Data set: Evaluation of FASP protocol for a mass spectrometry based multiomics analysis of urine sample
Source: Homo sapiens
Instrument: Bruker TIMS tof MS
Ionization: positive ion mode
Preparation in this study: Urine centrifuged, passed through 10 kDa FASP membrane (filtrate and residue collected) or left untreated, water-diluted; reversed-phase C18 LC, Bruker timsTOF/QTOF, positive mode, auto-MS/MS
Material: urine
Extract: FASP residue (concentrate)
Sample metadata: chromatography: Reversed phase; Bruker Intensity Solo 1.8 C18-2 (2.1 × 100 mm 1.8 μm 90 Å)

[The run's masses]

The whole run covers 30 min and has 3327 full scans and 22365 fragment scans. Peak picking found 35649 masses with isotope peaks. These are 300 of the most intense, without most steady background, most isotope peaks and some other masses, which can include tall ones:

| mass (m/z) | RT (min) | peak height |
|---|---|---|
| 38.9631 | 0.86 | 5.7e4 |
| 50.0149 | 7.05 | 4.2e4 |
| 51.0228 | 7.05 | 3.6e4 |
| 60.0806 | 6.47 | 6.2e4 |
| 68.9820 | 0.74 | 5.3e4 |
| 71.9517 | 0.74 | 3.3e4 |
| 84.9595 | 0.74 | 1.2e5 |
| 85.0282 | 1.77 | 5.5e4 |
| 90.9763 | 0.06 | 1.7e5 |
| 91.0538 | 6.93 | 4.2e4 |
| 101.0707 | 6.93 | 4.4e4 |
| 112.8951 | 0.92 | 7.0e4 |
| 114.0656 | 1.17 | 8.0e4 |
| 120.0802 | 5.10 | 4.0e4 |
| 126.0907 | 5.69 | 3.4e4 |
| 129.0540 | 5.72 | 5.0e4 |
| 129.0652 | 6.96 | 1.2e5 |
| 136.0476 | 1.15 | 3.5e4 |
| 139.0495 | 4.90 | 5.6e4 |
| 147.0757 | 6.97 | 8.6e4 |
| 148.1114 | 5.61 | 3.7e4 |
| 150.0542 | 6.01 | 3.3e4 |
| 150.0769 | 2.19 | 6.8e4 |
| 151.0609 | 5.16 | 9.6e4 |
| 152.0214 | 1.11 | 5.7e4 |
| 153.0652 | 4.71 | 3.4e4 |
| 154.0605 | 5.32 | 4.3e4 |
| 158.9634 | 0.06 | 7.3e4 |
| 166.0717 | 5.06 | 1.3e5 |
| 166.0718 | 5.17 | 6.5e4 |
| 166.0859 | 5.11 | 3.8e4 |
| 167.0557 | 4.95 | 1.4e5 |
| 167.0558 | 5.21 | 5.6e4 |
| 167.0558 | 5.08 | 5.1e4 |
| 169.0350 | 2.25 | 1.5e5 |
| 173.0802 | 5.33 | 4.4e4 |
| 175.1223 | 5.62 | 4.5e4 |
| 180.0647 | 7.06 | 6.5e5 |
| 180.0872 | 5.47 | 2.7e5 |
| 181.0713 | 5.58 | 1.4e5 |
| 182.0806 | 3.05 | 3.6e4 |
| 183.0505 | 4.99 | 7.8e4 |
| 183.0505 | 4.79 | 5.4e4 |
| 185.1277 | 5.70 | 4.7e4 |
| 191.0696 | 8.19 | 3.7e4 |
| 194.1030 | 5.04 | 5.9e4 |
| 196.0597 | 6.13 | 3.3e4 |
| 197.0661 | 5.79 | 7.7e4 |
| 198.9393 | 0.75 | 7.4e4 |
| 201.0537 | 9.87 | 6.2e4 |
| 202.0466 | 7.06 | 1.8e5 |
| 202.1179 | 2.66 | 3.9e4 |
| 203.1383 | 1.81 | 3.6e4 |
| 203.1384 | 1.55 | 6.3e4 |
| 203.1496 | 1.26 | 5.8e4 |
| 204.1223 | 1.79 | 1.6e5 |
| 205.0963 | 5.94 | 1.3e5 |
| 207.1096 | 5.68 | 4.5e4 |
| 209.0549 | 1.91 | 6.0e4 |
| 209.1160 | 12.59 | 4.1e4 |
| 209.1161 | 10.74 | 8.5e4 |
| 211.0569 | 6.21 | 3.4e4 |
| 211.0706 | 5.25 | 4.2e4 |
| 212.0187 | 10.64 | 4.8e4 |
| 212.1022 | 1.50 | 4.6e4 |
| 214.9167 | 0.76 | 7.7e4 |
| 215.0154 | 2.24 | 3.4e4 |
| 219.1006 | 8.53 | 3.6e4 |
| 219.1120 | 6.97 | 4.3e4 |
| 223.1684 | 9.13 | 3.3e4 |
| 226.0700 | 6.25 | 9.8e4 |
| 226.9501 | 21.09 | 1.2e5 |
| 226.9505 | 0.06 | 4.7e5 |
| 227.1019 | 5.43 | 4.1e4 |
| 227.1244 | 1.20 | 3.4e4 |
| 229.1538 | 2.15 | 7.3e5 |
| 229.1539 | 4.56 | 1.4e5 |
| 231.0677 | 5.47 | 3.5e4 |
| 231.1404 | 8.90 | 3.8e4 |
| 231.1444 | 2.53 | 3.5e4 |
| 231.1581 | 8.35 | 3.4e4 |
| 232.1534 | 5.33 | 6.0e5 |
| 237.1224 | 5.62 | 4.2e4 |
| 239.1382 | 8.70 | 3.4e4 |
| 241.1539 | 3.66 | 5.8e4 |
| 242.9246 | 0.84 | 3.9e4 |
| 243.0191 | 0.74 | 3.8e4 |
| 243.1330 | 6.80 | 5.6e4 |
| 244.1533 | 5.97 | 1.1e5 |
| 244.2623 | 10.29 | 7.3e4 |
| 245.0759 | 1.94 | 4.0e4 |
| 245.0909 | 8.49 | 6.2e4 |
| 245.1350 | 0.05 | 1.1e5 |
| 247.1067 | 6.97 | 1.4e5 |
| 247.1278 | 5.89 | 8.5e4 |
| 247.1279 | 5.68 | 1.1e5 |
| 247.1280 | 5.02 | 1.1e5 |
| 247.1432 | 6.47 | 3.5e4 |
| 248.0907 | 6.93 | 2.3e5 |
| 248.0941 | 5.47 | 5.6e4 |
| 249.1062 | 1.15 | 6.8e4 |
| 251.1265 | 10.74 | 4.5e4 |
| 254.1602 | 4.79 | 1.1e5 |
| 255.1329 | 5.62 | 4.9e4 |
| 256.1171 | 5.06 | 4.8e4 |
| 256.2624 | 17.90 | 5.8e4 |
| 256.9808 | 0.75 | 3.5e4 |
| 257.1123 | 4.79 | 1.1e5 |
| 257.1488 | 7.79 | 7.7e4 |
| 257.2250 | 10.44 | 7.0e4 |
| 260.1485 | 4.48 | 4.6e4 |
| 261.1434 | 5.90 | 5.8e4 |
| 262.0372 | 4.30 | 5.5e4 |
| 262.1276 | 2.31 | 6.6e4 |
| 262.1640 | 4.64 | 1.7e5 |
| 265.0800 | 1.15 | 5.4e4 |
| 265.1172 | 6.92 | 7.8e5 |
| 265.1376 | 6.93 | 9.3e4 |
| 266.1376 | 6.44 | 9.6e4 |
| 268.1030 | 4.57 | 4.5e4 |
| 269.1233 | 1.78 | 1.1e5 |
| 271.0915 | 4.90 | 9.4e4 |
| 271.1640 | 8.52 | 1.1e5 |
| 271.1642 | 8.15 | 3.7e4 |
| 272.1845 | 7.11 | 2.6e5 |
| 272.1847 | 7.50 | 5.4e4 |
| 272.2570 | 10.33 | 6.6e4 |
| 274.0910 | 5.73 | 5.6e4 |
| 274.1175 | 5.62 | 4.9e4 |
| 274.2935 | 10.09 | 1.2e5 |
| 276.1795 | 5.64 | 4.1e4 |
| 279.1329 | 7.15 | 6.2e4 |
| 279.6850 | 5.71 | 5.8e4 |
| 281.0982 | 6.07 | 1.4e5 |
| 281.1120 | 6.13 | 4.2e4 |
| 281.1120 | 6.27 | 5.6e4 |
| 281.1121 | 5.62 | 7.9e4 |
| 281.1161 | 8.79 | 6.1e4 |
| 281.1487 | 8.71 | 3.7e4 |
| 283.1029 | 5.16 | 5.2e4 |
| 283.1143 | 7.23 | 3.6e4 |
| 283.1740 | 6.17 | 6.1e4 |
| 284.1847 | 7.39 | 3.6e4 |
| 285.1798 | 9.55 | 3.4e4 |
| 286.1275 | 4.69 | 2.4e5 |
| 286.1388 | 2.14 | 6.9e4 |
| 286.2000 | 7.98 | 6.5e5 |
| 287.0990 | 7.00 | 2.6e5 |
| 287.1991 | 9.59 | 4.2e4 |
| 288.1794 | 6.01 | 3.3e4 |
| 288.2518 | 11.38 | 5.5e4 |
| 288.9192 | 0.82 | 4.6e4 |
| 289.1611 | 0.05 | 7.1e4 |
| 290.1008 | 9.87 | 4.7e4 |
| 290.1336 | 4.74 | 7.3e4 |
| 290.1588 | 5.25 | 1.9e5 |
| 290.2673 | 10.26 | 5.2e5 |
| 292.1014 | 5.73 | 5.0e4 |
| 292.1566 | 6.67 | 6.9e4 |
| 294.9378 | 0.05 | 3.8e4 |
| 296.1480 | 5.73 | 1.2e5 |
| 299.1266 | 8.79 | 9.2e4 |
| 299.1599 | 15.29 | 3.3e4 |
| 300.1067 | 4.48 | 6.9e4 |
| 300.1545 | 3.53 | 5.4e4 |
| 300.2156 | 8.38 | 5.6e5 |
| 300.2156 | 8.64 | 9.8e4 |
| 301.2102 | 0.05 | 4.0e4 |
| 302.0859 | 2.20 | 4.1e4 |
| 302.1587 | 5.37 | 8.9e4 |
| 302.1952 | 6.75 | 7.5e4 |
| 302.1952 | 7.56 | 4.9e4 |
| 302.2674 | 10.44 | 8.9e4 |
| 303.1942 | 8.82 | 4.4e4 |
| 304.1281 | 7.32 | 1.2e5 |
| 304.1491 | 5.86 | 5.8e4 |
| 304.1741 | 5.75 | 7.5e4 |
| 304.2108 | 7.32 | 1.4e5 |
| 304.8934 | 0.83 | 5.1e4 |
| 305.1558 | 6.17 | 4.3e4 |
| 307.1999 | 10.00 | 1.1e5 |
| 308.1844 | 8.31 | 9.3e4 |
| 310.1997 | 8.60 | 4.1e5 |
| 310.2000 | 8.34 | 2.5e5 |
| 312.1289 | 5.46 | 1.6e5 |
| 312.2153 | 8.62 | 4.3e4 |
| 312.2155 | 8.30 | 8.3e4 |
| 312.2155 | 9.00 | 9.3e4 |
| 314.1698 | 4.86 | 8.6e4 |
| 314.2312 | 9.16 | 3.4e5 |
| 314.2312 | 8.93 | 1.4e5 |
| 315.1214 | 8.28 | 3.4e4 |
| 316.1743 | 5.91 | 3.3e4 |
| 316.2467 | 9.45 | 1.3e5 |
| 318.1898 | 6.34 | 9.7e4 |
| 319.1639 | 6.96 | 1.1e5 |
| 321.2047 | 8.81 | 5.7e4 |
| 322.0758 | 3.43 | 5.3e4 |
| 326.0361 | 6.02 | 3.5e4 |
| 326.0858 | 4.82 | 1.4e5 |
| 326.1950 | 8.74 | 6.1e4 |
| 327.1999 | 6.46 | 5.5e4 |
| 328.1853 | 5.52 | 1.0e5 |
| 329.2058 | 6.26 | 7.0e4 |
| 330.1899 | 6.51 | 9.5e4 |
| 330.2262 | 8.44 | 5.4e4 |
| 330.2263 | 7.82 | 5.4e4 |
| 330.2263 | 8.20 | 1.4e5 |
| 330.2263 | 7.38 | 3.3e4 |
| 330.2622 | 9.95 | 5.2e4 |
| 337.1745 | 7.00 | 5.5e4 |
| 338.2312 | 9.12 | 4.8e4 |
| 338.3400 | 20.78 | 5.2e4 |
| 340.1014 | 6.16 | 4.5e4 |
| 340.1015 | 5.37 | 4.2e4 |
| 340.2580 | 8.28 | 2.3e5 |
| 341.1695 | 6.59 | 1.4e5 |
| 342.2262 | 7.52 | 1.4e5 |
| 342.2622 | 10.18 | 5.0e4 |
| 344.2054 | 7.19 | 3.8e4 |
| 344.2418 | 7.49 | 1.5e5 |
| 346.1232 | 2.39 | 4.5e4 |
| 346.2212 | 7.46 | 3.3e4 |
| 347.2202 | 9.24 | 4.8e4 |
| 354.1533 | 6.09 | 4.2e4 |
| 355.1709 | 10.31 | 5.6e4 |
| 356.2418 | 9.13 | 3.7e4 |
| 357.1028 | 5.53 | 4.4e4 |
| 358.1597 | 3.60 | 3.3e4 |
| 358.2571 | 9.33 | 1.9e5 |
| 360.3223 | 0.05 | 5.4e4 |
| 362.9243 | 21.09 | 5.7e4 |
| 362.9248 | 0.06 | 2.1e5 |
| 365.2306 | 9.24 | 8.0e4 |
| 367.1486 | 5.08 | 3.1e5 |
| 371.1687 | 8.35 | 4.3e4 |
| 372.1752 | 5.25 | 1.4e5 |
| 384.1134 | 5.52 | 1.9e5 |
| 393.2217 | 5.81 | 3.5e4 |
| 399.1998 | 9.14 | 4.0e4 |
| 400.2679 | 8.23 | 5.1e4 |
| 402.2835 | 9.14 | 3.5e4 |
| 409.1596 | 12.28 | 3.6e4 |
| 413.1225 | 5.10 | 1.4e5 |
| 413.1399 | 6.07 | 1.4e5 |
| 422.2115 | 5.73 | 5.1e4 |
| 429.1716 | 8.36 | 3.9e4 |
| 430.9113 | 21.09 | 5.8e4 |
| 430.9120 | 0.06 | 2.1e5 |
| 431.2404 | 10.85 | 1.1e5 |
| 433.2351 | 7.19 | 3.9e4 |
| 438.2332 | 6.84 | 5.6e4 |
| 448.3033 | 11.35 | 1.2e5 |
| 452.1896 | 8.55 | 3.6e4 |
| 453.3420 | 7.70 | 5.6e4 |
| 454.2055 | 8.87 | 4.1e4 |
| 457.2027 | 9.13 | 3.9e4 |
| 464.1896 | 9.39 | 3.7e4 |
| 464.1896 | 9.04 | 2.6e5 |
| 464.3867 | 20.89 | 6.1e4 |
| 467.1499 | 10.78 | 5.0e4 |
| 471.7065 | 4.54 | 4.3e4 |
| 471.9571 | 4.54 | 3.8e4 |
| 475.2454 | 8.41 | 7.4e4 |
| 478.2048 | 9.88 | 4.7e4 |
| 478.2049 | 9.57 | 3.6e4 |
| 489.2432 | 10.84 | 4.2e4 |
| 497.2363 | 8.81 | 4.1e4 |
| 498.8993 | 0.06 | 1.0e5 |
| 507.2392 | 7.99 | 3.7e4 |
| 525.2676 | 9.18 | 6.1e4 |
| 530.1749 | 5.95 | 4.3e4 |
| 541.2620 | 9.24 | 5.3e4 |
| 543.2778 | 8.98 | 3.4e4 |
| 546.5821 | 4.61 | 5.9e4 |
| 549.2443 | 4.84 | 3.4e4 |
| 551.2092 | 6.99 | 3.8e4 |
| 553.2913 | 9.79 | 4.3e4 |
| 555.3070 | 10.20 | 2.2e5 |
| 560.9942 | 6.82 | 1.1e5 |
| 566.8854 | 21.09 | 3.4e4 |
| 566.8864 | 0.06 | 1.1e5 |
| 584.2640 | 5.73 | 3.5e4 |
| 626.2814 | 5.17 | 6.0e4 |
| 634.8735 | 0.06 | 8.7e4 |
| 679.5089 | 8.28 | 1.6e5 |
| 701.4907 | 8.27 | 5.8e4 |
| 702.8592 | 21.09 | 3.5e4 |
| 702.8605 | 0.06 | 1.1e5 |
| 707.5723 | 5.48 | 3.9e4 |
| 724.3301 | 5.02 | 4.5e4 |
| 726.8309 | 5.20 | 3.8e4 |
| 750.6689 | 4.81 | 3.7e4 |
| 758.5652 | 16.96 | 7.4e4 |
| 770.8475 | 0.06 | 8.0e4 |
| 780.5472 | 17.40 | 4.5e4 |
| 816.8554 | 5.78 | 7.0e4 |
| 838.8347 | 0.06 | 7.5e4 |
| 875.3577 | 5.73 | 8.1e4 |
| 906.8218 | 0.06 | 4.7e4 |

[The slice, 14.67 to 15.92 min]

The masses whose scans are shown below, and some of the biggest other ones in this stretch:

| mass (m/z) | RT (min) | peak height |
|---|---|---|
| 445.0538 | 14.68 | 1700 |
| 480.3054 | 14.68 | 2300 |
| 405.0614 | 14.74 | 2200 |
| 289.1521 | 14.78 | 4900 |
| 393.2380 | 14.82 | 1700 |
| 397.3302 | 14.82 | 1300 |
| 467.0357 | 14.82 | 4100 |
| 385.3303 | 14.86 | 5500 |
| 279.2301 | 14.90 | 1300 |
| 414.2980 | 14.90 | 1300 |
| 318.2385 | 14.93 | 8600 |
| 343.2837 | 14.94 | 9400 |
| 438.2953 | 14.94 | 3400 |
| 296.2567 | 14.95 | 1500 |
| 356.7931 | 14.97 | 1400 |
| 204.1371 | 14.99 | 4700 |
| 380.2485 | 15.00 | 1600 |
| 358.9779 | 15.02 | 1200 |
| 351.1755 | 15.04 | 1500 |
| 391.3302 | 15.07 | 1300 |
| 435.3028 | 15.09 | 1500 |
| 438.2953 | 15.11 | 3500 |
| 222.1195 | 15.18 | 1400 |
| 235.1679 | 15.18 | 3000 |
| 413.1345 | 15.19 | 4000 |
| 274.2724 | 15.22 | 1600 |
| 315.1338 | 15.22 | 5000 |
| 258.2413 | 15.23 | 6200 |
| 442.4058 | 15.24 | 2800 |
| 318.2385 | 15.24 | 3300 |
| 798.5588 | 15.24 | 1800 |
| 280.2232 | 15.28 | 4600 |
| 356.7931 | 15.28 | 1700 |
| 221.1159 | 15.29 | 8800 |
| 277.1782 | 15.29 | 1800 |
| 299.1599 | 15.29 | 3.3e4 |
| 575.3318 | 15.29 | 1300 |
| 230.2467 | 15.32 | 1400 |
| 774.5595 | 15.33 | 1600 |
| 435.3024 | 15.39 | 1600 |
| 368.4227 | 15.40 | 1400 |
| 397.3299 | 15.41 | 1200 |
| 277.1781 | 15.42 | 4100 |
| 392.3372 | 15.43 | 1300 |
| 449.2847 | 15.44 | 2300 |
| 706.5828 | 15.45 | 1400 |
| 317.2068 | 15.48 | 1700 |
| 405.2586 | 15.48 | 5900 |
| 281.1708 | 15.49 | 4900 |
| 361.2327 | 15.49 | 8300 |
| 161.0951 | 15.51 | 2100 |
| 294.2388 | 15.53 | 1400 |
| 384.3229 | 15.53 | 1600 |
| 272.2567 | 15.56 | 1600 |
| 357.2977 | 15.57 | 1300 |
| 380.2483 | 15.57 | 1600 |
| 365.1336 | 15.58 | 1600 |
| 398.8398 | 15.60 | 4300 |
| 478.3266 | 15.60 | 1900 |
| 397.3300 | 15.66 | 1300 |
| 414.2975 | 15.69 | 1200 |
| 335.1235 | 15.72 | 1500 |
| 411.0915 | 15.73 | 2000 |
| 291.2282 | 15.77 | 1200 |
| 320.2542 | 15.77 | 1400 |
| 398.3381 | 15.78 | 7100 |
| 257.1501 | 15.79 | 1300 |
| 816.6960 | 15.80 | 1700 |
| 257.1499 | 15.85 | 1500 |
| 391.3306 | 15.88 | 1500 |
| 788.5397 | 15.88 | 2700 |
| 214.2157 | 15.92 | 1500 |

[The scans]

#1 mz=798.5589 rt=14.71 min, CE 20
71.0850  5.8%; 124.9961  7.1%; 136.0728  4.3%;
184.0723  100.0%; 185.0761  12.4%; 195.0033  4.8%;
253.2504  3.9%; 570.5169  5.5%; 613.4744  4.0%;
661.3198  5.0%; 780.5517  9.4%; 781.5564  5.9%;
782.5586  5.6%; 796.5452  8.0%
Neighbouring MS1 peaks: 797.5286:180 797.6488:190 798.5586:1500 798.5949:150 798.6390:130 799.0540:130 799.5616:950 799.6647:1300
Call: Best ion formula, uncertain: C44H81NO9P+.
Peak formulas, by exact mass:
  780.5517 C44H79NO8P+
  184.0723 C5H15NO4P+
  71.0850 C5H11+

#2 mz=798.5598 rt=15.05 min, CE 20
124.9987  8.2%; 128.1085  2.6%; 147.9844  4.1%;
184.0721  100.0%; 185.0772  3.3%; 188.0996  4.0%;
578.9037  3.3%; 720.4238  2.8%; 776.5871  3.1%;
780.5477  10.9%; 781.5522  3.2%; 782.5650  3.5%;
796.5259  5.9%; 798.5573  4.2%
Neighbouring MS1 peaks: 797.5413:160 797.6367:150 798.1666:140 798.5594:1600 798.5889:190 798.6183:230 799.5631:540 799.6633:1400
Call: Likely formula C44H80NO9P ([M+H]+, ion C44H81NO9P+). Likely class: Glycerophospholipids.
Peak formulas, by exact mass:
  798.5573 C44H81NO9P+ (precursor)
  780.5477 C44H79NO8P+
  184.0721 C5H15NO4P+
  124.9987 C2H6O4P+

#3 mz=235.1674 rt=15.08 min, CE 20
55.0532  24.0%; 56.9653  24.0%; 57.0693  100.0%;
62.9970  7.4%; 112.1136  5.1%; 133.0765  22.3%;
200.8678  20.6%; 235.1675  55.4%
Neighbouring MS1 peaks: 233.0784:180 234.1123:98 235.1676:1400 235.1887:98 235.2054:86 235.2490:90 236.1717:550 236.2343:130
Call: Small ions: 57.0693 C4H9+.

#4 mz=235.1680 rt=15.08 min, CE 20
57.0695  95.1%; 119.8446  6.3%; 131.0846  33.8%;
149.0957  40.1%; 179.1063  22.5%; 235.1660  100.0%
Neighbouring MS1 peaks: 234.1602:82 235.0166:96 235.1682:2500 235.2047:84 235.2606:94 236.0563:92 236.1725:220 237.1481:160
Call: Mass differences fit C4H8 to 179.1063. Formula candidates: C15H23O2+, score 0.89. If C15H23O2+: peaks explained: 179.1063 C11H15O2+, 149.0957 C10H13O+, 131.0846 C10H11+, 57.0695 C4H9+.

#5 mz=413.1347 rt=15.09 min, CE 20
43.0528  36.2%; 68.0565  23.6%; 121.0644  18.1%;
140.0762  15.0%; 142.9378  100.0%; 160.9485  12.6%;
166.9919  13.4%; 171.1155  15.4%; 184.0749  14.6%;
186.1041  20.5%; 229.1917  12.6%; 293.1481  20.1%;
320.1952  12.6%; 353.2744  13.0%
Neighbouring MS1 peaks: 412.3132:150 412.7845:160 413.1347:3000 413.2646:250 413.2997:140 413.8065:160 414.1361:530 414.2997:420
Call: Small ions: 171.1155 C13H15+, 121.0644 C8H9O+.

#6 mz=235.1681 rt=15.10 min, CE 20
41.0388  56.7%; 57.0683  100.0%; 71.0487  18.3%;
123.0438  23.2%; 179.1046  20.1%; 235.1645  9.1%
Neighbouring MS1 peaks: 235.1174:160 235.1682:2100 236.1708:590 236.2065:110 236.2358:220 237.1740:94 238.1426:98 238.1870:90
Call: Likely formula C15H22O2 ([M+H]+, ion C15H23O2+). Some main peaks are unassigned, so the spectrum may be mixed.

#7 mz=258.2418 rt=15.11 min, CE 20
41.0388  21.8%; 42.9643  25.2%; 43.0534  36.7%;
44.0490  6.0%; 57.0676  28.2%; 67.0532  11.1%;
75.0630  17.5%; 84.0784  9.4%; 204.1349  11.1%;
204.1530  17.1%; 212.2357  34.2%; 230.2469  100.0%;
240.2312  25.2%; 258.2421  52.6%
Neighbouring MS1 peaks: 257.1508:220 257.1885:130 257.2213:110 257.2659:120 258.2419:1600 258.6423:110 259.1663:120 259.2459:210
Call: Best ion formula, uncertain: C15H32NO2+.
Peak formulas, by exact mass:
  258.2421 C15H32NO2+ (precursor)
  240.2312 C15H30NO+
  230.2469 C14H32NO+
  212.2357 C14H30N+
  67.0532 C5H7+
  44.0490 C2H6N+
  43.0534 C3H7+
  41.0388 C3H5+

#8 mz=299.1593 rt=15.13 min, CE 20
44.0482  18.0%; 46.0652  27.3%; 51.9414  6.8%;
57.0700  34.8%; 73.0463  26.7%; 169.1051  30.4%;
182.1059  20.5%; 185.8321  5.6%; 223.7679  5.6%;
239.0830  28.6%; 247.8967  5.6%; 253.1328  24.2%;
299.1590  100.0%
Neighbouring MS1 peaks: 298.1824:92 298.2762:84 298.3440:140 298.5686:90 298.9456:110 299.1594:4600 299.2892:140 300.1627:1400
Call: Small ions: 57.0700 C4H9+, 46.0652 C2H8N+.

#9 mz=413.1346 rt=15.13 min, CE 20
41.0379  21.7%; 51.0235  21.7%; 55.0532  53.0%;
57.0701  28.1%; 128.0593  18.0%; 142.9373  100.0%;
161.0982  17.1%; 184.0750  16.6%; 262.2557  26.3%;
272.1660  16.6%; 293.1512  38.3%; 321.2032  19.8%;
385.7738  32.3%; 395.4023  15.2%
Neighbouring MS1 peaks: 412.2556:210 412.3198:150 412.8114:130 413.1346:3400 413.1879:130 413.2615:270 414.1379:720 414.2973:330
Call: Best ion formula, uncertain: C21H26KO6+.

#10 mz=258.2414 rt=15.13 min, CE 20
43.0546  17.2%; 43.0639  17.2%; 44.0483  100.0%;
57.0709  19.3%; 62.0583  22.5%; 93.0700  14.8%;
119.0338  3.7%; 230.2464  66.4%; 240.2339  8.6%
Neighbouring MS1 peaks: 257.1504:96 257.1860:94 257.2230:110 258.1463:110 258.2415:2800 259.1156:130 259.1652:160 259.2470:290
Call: Best ion formula, uncertain: C15H32NO2+. A better scan would help confirm this.

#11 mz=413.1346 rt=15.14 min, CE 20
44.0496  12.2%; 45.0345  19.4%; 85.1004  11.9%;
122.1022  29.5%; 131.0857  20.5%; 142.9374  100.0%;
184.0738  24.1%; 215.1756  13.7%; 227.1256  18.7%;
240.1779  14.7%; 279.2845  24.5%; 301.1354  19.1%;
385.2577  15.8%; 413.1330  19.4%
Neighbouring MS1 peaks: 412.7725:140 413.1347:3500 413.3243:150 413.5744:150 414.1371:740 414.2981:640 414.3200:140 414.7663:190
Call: Small ions: 85.1004 C6H13+, 44.0496 C2H6N+.

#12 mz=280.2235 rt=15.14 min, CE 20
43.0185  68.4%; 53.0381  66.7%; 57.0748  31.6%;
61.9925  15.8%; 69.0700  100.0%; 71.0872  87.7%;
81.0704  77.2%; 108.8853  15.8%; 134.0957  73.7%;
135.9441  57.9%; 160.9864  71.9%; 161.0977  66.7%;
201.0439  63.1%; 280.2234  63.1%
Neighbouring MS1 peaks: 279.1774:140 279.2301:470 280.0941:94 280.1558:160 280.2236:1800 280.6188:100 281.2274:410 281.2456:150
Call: Best ion formula, uncertain: C15H31NNaO2+. Another ion of the same compound would help confirm this.

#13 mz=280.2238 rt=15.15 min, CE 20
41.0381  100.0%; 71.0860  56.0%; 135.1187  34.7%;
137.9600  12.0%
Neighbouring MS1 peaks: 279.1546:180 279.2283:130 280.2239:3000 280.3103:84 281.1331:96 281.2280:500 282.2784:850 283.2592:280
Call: Best ion formula, uncertain: C15H31NNaO2+. Another ion of the same compound would help confirm this.
Peak formulas, by exact mass:
  71.0860 C5H11+
  41.0381 C3H5+

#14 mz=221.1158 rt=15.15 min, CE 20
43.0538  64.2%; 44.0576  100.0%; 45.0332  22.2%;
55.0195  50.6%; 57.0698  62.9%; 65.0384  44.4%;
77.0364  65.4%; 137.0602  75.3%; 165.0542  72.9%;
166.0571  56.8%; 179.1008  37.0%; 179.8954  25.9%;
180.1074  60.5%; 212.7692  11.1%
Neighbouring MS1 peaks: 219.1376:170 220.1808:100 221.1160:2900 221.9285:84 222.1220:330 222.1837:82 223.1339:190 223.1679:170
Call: Ion formula C13H17O3+; adduct and structure open. A better scan would help confirm this. Some main peaks are unassigned, so the spectrum may be mixed.

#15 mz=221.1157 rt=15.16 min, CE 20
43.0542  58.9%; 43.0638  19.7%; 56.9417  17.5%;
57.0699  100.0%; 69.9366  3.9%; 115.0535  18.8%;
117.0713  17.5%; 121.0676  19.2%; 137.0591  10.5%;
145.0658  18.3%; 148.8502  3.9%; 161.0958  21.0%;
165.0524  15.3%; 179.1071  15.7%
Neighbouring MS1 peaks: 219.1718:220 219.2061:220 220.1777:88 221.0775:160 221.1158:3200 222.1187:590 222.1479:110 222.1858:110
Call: Best ion formula, uncertain: C13H17O3+.
Peak formulas, by exact mass:
  161.0958 C11H13O+
  137.0591 C8H9O2+
  115.0535 C9H7+
  57.0699 C4H9+
  43.0542 C3H7+

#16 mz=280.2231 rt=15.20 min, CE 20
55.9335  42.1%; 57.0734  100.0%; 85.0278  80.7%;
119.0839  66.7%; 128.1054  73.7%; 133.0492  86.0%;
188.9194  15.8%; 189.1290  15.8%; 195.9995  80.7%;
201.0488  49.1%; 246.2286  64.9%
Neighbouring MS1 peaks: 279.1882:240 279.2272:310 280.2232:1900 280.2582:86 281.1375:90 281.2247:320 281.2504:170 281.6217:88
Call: Ion formula C15H31NNaO2+; adduct and structure open. Another ion of the same compound would help confirm this. Some main peaks are unassigned, so the spectrum may be mixed.

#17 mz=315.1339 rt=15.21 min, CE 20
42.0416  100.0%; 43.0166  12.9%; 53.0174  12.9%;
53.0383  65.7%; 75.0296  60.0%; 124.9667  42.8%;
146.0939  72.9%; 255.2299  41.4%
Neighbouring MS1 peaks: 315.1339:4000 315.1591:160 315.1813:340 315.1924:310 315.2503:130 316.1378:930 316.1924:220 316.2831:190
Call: Best ion formula, uncertain: C17H24KO3+. Another ion of the same compound would help confirm this. Some main peaks are unassigned, so the spectrum may be mixed.

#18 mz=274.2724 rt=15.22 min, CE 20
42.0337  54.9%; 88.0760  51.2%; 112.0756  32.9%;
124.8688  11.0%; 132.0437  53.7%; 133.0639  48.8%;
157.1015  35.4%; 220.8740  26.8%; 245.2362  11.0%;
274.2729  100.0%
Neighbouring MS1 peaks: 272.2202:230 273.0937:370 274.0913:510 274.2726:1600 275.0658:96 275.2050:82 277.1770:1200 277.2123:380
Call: Best ion formula, uncertain: C16H36NO2+.

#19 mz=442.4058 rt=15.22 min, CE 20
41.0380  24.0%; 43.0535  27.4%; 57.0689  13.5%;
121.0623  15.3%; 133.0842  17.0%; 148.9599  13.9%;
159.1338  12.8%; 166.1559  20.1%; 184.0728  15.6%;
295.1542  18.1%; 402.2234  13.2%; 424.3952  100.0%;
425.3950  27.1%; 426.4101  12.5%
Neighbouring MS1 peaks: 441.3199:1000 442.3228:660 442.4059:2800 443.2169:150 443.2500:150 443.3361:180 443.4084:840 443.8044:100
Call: Mass differences fit H2O to 424.3952. Small ions: 43.0535 C3H7+, 41.0380 C3H5+. Formula candidates: C27H56NOS+, score 0.40.

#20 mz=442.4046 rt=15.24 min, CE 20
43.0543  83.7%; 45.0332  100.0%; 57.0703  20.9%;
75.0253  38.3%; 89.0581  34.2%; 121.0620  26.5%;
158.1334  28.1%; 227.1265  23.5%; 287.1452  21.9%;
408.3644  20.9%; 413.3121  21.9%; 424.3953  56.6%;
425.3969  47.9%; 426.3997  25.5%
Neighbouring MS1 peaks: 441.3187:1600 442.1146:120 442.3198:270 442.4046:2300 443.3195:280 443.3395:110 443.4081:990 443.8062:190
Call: Mass differences fit H2O to 424.3953. Small ions: 45.0332 C2H5O+, 43.0543 C3H7+. Formula candidates: C27H56NOS+, score 0.09.

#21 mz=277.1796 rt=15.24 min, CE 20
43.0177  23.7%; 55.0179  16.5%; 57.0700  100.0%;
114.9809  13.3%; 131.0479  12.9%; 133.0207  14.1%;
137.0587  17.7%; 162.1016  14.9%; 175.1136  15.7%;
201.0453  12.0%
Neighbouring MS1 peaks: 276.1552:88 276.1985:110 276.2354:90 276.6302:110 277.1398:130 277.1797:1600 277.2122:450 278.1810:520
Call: Best ion formula, uncertain: C17H25O3+. A better scan would help confirm this.
Peak formulas, by exact mass:
  137.0587 C8H9O2+
  131.0479 C9H7O+
  57.0700 C4H9+
  55.0179 C3H3O+
  43.0177 C2H3O+

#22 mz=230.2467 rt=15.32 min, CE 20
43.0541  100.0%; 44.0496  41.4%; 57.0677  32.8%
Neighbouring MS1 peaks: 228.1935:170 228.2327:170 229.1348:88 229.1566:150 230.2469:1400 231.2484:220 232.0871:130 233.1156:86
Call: Ion formula C14H32NO+; adduct and structure open. Possibly formed in the source.
Peak formulas, by exact mass:
  44.0496 C2H6N+
  43.0541 C3H7+

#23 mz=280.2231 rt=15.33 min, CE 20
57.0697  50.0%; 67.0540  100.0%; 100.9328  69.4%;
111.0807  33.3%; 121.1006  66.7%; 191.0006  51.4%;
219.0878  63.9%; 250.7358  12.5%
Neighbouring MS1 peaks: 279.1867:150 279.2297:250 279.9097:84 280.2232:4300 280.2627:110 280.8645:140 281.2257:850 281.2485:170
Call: Likely formula C15H31NO2 ([M+Na]+, ion C15H31NNaO2+). Another ion of the same compound would help confirm this.
Peak formulas, by exact mass:
  121.1006 C9H13+
  111.0807 C7H11O+
  67.0540 C5H7+
  57.0697 C4H9+

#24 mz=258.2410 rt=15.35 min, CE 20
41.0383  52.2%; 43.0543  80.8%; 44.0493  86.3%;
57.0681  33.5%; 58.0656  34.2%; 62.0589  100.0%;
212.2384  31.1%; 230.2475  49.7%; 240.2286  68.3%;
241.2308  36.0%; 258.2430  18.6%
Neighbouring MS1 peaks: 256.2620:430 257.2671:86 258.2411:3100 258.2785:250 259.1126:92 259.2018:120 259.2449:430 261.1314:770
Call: Elutes with scan 23, and together they fit one molecule, C15H31NO2, as [M+Na]+ there and [M+H]+ here. Level 3: NAE 13:0 | C15H31NO2 | [M+H]+.
Peak formulas, by exact mass:
  258.2430 C15H32NO2+ (precursor)
  230.2475 C14H32NO+
  62.0589 C2H8NO+
  58.0656 C3H8N+
  44.0493 C2H6N+
  43.0543 C3H7+
  41.0383 C3H5+

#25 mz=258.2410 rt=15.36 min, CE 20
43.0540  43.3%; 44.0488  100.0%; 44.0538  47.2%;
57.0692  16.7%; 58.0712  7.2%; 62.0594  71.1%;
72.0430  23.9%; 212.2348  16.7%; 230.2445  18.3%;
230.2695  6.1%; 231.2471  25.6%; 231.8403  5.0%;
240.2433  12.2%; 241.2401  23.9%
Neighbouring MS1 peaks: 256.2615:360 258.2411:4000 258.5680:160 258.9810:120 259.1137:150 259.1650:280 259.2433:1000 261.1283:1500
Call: Appears at about the same time as scan 23, and the two masses fit one molecule, C15H31NO2, as [M+Na]+ there and [M+H]+ here. Fragments are those of a N-acylethanolamine. Mass fits NAE 13:0, C15H31NO2, as [M+H]+.
Peak formulas, by exact mass:
  62.0594 C2H8NO+
  57.0692 C4H9+
  44.0488 C2H6N+
  43.0540 C3H7+

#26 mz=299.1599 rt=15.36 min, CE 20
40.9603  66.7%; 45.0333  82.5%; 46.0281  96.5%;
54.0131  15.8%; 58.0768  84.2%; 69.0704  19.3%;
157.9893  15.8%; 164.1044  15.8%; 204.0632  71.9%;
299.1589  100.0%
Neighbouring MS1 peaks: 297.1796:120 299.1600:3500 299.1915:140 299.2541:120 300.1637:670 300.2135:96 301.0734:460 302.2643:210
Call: Comes out with scan 21, and the two masses fit one molecule, C17H24O3, as [M+H]+ there and [M+Na]+ here. The ion is then C17H24NaO3+.

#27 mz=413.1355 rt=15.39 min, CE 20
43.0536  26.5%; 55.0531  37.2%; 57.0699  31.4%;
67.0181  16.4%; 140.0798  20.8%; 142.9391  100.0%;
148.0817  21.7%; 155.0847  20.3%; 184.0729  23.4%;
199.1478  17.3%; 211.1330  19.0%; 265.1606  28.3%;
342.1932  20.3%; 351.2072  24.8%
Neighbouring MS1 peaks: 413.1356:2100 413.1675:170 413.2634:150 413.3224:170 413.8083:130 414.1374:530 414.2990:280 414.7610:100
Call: Small ions: 155.0847 C12H11+, 67.0181 C4H3O+, 57.0699 C4H9+, 43.0536 C3H7+.

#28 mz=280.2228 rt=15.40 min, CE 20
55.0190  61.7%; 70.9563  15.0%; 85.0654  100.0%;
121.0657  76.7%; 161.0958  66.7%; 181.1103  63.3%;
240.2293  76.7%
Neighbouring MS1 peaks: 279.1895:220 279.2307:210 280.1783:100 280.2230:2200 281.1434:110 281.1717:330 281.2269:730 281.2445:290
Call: Appears at about the same time as scan 24, and the two masses fit one molecule, C15H31NO2, as [M+H]+ there and [M+Na]+ here. So this ion is probably C15H31NNaO2+.

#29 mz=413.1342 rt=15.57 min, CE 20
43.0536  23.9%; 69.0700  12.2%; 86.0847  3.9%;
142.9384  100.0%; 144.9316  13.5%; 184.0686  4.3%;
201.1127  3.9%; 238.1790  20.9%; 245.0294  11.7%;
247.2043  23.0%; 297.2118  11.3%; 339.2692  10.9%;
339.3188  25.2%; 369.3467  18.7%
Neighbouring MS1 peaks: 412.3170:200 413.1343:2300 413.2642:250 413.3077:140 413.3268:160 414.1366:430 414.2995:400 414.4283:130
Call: Small ions: 69.0700 C5H9+, 43.0536 C3H7+.

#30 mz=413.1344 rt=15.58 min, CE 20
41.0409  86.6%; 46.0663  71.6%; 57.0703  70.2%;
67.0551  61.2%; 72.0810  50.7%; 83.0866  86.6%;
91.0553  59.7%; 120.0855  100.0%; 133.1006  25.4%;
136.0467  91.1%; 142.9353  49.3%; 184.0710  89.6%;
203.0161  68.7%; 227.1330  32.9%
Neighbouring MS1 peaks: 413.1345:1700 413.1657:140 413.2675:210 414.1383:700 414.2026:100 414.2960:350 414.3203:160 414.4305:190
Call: Small ions: 133.1006 C10H13+, 72.0810 C4H10N+.

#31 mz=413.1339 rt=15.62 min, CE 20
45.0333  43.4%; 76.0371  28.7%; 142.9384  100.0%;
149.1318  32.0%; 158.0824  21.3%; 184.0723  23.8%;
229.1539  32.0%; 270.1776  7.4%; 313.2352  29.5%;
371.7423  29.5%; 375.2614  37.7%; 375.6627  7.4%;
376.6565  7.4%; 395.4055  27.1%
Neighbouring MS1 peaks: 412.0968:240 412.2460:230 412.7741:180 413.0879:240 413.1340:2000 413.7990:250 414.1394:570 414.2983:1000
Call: Small ions: 149.1318 C11H17+, 45.0333 C2H5O+.

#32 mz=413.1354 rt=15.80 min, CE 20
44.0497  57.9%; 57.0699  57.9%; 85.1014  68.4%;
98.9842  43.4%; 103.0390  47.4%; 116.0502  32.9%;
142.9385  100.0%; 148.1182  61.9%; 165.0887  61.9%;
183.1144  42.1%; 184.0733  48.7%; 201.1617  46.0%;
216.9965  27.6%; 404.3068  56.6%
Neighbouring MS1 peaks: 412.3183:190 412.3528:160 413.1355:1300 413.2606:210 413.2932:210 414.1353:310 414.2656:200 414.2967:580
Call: Small ions: 103.0390 C4H7O3+, 85.1014 C6H13+, 57.0699 C4H9+, 44.0497 C2H6N+. The spectrum may be mixed.

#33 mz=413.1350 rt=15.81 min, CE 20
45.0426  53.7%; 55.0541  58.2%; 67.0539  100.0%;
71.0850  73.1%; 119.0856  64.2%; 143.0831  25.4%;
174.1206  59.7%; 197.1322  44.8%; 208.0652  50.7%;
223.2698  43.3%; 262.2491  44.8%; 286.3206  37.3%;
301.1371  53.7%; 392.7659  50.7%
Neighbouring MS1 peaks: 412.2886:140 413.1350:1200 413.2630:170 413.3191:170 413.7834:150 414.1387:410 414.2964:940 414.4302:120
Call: Small ions: 119.0856 C9H11+, 71.0850 C5H11+, 67.0539 C5H7+, 55.0541 C4H7+.

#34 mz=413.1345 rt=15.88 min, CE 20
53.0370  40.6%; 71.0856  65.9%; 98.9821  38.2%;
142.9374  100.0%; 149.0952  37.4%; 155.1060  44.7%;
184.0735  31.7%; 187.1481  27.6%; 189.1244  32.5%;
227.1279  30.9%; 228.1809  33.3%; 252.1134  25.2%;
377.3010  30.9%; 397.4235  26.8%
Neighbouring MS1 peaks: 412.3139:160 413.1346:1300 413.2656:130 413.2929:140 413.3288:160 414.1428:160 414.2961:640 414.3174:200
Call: Small ions: 155.1060 C9H15O2+, 149.0952 C10H13O+, 71.0856 C5H11+.

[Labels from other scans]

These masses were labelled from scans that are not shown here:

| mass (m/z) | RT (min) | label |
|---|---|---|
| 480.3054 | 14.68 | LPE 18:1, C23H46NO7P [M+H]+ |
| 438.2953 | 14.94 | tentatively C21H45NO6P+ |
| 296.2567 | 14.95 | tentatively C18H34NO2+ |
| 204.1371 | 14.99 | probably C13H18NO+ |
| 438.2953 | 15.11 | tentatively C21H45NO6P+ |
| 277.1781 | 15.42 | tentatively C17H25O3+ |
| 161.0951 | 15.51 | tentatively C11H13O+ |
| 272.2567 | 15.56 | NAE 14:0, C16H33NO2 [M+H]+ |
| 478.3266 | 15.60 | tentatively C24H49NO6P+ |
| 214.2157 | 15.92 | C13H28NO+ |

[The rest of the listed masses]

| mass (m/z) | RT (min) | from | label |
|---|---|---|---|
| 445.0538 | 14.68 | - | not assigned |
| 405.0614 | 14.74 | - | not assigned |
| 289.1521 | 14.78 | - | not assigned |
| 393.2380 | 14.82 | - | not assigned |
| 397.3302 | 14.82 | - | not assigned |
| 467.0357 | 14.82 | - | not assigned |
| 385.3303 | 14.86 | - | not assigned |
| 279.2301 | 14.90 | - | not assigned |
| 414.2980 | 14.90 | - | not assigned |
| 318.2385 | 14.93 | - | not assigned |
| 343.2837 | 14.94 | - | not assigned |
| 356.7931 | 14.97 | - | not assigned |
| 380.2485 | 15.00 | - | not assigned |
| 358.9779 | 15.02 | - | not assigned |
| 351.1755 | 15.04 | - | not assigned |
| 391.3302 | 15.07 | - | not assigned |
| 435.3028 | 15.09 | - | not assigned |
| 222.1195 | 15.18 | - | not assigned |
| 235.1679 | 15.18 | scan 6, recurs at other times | probably C15H22O2 [M+H]+ (the spectrum may be mixed) (perhaps background, or a peak's tail) |
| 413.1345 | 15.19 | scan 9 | tentatively C21H26KO6+ |
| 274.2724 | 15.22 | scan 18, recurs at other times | tentatively C16H36NO2+ (perhaps background, or a peak's tail) |
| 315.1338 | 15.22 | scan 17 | tentatively C17H24KO3+ (the spectrum may be mixed) |
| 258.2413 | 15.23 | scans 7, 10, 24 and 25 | NAE 13:0, C15H31NO2 [M+H]+ |
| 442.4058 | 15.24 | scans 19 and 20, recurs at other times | not assigned (perhaps background, or a peak's tail) |
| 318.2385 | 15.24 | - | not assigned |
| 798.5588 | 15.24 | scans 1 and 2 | probably C44H80NO9P [M+H]+ |
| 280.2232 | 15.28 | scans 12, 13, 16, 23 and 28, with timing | probably [M+Na]+ of the molecule that gives 258.2413 (NAE 13:0) |
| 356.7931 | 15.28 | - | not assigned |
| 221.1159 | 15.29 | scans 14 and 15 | probably C13H17O3+ (the spectrum may be mixed) |
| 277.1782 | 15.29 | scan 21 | tentatively C17H25O3+, which with 299.1599 and 575.3318 fits [M+H]+ of C17H24O3 |
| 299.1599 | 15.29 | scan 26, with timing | probably [M+Na]+ of the molecule that gives 277.1782 (tentatively C17H24O3) |
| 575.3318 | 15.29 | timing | probably [2M+Na]+ of the molecule that gives 277.1782 (tentatively C17H24O3) |
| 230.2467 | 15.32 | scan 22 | C14H32NO+ |
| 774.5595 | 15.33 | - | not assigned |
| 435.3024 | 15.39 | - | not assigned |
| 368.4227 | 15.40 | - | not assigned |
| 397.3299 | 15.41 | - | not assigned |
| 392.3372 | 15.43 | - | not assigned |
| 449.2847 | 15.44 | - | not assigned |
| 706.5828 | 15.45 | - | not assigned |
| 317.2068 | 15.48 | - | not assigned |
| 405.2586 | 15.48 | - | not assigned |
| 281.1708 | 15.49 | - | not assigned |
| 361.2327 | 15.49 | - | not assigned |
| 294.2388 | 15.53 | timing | probably [M+Na]+ of the molecule that gives 272.2567 (NAE 14:0) |
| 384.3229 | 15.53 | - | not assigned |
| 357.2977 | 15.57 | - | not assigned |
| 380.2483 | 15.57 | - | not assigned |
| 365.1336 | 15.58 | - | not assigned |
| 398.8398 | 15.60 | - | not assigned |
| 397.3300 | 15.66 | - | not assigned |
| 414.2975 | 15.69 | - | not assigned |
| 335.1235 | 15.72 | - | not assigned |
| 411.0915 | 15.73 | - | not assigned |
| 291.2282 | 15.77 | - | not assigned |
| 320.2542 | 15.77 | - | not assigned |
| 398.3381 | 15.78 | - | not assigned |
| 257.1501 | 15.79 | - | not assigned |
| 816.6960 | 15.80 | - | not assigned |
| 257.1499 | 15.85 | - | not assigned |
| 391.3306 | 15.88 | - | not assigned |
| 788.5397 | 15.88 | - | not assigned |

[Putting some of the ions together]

- At 15.23 min, 2 masses probably come from one molecule, NAE 13:0 (C15H31NO2): 258.2413 [M+H]+ and 280.2232 [M+Na]+.
- At 15.29 min, 3 masses probably come from one molecule, C17H24O3: 277.1782 [M+H]+, 299.1599 [M+Na]+ and 575.3318 [2M+Na]+.
- At 15.56 min, 2 masses probably come from one molecule, NAE 14:0 (C16H33NO2): 272.2567 [M+H]+ and 294.2388 [M+Na]+.